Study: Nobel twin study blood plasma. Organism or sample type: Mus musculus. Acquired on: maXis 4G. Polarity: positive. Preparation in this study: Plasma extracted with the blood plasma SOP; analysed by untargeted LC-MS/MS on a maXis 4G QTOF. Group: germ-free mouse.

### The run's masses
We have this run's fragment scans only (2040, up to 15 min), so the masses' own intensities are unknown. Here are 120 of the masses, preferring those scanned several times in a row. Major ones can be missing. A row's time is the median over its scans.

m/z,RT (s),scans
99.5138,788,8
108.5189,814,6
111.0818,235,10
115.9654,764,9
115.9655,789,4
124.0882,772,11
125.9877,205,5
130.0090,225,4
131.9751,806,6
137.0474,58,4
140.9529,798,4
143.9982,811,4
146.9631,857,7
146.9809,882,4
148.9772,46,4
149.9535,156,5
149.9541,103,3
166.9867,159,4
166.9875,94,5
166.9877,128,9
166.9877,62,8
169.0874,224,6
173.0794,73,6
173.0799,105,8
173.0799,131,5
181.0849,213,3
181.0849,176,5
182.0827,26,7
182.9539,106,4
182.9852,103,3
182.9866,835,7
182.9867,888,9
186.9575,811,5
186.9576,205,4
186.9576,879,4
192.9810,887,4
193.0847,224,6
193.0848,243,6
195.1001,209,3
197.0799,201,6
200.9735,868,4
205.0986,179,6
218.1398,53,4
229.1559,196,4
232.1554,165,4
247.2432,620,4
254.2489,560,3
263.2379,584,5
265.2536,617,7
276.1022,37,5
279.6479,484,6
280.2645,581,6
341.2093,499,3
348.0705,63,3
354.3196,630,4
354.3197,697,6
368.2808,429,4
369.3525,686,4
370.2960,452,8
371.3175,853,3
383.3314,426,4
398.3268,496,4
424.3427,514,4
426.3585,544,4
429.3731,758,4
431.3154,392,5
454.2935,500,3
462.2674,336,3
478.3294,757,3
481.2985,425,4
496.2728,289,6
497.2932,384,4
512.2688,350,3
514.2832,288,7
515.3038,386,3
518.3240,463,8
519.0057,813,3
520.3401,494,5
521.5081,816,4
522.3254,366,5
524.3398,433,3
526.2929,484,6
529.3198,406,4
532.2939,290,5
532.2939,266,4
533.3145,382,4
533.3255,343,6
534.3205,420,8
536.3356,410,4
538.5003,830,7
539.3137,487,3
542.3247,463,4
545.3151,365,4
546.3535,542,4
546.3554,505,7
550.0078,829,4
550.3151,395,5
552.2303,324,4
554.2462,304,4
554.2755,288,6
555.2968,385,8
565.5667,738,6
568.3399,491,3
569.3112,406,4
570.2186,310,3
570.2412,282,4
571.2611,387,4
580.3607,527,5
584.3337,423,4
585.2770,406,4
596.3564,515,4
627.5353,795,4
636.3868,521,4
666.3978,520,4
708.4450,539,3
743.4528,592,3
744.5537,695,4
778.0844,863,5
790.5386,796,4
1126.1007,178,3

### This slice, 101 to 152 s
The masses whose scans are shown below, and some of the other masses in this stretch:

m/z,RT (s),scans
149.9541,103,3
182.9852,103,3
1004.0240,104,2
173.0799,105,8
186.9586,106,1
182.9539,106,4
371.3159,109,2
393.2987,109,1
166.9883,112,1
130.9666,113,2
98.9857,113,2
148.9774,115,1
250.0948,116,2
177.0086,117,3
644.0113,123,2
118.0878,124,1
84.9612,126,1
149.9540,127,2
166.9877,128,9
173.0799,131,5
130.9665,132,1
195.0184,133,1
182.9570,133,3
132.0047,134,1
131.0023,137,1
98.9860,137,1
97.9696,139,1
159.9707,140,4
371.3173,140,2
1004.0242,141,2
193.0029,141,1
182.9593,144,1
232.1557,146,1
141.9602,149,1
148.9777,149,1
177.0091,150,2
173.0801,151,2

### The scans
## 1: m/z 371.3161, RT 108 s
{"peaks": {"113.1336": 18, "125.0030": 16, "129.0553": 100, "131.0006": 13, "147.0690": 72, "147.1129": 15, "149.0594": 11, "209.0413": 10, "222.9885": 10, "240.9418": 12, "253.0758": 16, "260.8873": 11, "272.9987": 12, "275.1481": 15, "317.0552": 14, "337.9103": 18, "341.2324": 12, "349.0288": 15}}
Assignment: Composition C22H43O4+; not identified further. Some main peaks are unassigned, so the spectrum may be mixed.

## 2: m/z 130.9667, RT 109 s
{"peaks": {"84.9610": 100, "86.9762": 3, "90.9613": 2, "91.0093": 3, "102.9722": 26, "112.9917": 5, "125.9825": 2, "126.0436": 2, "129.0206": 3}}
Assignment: Precursor loses CO to 102.9722, CH2O2 to 84.9610. No formula scored well. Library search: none.

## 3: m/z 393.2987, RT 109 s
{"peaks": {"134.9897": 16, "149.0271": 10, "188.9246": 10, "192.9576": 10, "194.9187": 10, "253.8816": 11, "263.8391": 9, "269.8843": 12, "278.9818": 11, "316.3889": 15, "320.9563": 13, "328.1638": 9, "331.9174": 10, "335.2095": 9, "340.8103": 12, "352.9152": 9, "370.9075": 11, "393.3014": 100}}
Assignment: Composition C22H42NaO4+; not identified further. Another ion of the same compound would help confirm this. Some main peaks are unassigned, so the spectrum may be mixed.

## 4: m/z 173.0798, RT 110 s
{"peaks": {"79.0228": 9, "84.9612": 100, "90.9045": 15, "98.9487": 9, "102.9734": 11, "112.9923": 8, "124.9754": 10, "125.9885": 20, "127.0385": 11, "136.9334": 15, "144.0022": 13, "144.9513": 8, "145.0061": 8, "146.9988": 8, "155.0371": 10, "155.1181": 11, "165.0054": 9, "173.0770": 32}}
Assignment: Precursor loses C2H6O to 127.0385. No formula scored well. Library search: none.

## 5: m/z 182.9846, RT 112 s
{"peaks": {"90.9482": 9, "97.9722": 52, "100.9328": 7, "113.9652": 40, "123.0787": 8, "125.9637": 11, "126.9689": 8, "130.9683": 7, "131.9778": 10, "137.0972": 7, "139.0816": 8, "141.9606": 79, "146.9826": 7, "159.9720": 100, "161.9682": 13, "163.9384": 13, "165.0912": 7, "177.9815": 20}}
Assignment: Reads as inorganic or metal-containing ion. (p = 0.80)

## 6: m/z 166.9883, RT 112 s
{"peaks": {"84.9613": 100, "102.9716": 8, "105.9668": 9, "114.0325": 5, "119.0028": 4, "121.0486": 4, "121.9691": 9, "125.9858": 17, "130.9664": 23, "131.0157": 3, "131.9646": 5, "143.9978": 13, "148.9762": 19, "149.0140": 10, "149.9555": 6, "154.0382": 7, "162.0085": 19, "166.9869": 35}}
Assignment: Reads as inorganic or metal-containing ion. (p = 0.80)

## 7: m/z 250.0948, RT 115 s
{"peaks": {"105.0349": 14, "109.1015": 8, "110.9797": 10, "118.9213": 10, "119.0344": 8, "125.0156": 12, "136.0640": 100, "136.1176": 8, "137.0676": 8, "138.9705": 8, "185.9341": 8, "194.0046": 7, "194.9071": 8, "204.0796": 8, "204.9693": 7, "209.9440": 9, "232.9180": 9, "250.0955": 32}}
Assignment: C10H12N5O3+; most likely C10H11N5O3 as [M+H]+. No structure assigned. A better scan would help confirm this. (p = 0.71).
Fragment ions:
m/z 105.0349 C7H5O+ (loss of C3H7N5O2)
m/z 136.0640 C7H8N2O+•
m/z 250.0955 C10H12N5O3+ precursor

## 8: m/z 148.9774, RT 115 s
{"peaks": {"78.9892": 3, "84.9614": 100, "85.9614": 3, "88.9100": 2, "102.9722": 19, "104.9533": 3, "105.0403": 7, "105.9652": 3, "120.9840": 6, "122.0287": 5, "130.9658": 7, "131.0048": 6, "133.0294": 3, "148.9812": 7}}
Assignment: Probably not a sample metabolite as such: iron adduct ion, FeC2H7NO3+. (p = 0.96)

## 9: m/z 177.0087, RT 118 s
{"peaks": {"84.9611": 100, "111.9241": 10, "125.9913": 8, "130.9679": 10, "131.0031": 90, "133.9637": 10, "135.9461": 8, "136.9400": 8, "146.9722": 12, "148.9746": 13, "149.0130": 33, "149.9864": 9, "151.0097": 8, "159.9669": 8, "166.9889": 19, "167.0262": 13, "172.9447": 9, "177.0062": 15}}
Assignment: Reads as inorganic or metal-containing ion. (p = 0.65)

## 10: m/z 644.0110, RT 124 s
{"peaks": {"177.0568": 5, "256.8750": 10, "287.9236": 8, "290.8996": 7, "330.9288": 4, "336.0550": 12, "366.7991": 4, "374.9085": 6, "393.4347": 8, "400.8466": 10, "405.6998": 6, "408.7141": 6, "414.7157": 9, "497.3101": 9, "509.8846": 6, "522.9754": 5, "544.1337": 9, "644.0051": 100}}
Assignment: Reads as inorganic or metal-containing ion. (p = 0.65)

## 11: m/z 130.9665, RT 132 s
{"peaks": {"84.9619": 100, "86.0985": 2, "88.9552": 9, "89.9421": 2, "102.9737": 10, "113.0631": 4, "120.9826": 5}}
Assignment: Reads as inorganic or metal-containing ion. A better scan would help confirm this. (p = 0.78)

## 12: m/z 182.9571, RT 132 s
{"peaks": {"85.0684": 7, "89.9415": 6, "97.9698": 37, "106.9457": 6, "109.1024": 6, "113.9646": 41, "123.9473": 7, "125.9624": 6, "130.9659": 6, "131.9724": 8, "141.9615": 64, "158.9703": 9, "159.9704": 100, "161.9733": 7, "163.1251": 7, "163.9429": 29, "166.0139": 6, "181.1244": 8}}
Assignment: Reads as inorganic or metal-containing ion. (p = 0.80)

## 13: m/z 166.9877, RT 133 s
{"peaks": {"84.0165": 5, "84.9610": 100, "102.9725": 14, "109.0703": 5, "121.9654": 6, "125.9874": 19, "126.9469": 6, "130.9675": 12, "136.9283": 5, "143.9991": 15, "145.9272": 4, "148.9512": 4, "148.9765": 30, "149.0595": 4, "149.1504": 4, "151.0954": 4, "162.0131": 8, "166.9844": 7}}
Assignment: Reads as inorganic or metal-containing ion. (p = 0.80)

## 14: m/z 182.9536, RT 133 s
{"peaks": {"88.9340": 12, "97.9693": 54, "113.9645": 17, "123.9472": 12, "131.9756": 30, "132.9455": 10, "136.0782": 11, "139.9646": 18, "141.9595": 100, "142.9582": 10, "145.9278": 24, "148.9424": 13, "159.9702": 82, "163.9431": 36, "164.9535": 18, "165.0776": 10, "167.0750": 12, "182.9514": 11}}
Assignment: Reads as inorganic or metal-containing ion. (p = 0.65)

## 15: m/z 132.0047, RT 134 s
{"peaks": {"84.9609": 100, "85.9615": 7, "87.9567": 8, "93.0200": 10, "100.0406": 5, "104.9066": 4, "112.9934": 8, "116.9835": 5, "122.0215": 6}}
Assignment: Reads as inorganic or metal-containing ion. (p = 0.65)

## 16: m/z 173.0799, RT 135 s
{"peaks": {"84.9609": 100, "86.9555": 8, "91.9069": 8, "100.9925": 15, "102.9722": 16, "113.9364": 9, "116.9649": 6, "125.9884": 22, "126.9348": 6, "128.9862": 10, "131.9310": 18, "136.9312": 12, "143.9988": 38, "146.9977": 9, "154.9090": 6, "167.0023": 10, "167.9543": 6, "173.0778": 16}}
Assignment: Reads as inorganic or metal-containing ion. (p = 0.80)

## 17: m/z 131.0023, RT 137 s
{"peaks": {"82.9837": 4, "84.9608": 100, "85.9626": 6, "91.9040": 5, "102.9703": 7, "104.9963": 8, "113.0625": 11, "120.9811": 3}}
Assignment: Reads as inorganic or metal-containing ion. (p = 0.80)

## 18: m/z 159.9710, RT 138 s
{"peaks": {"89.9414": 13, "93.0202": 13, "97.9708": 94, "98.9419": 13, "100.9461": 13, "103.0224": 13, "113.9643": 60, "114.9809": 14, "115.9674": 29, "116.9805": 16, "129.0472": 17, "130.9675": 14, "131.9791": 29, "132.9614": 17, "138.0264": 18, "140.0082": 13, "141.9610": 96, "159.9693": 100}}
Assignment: Reads as inorganic or metal-containing ion. (p = 0.65)

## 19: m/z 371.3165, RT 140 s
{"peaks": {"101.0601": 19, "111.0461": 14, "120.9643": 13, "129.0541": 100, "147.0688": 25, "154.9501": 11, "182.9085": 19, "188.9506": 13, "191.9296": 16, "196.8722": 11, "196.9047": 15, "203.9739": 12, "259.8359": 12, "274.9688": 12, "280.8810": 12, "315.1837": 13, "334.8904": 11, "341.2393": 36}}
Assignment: Tentative composition C22H43O4+. Some main peaks are unassigned, so the spectrum may be mixed.

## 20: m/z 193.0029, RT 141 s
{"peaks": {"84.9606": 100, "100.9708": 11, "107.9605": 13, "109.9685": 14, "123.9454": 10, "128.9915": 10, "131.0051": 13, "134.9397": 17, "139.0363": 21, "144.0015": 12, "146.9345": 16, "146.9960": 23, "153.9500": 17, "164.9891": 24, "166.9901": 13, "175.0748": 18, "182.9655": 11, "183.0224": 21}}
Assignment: Reads as inorganic or metal-containing ion. (p = 0.65)

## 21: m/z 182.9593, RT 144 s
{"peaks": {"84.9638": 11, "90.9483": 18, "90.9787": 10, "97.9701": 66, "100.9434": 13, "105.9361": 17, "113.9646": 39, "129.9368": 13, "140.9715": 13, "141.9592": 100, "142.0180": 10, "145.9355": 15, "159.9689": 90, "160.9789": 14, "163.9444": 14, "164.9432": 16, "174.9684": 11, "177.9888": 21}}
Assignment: Reads as inorganic or metal-containing ion. (p = 0.65)

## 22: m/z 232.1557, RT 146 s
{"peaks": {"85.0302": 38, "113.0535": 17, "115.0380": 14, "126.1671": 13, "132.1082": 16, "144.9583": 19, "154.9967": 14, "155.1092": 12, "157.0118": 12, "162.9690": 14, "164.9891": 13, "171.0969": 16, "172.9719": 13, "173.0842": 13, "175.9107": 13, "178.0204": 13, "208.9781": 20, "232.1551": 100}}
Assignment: Tentative composition C11H22NO4+. A better scan would help confirm this. Some main peaks are unassigned, so the spectrum may be mixed.

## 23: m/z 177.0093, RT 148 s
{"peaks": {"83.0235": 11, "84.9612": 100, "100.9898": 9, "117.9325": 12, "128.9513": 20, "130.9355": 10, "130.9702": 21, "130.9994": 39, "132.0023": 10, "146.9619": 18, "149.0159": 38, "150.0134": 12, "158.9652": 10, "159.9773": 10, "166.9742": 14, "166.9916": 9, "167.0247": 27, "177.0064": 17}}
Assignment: Probably not a sample metabolite as such: iron adduct ion, FeC4H11NO3+. (p = 0.80)

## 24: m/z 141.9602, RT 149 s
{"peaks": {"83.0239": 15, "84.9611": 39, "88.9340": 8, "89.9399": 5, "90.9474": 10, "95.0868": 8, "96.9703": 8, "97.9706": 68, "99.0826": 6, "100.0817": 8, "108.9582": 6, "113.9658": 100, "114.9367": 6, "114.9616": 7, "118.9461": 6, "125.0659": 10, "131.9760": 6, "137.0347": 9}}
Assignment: Reads as inorganic or metal-containing ion. (p = 0.80)

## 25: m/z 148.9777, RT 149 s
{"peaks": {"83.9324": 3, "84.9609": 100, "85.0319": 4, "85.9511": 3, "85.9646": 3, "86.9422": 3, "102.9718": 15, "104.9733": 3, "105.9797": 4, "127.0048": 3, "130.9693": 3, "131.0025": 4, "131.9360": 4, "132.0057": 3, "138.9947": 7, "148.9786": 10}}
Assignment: Probably not a sample metabolite as such: iron adduct ion, FeC2H7NO3+. (p = 0.96)

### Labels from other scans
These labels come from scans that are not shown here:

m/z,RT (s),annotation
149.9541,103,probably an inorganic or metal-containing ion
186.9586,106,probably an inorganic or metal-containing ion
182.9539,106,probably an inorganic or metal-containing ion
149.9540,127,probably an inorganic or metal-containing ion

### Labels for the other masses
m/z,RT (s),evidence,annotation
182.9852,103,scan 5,probably an inorganic or metal-containing ion
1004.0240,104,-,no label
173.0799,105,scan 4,no label
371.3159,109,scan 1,probably C22H43O4+ (the spectrum may be mixed)
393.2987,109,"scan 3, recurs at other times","probably C22H42NaO4+ (the spectrum may be mixed) (perhaps background, or a peak's tail)"
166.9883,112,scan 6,probably an inorganic or metal-containing ion
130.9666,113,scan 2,no label
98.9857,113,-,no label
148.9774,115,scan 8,probably an iron adduct ion
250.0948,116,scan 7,probably C10H11N5O3 [M+H]+
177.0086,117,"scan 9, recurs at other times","probably an inorganic or metal-containing ion (perhaps background, or a peak's tail)"
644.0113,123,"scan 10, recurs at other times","probably an inorganic or metal-containing ion (perhaps background, or a peak's tail)"
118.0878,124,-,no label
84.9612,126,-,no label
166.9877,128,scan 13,probably an inorganic or metal-containing ion
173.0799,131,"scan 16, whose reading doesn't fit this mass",no label
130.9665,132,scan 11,probably an inorganic or metal-containing ion
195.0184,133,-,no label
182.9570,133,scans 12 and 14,probably an inorganic or metal-containing ion
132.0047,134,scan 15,probably an inorganic or metal-containing ion
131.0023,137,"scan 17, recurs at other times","probably an inorganic or metal-containing ion (perhaps background, or a peak's tail)"
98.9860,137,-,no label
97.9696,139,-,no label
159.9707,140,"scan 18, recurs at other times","probably an inorganic or metal-containing ion (perhaps background, or a peak's tail)"
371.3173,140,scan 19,tentatively C22H43O4+ (the spectrum may be mixed)
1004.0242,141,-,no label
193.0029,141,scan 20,probably an inorganic or metal-containing ion
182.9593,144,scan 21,probably an inorganic or metal-containing ion
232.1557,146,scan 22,tentatively C11H22NO4+ (the spectrum may be mixed)
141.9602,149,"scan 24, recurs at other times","probably an inorganic or metal-containing ion (perhaps background, or a peak's tail)"
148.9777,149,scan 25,probably an iron adduct ion
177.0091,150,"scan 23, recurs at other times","probably an iron adduct ion (perhaps background, or a peak's tail)"
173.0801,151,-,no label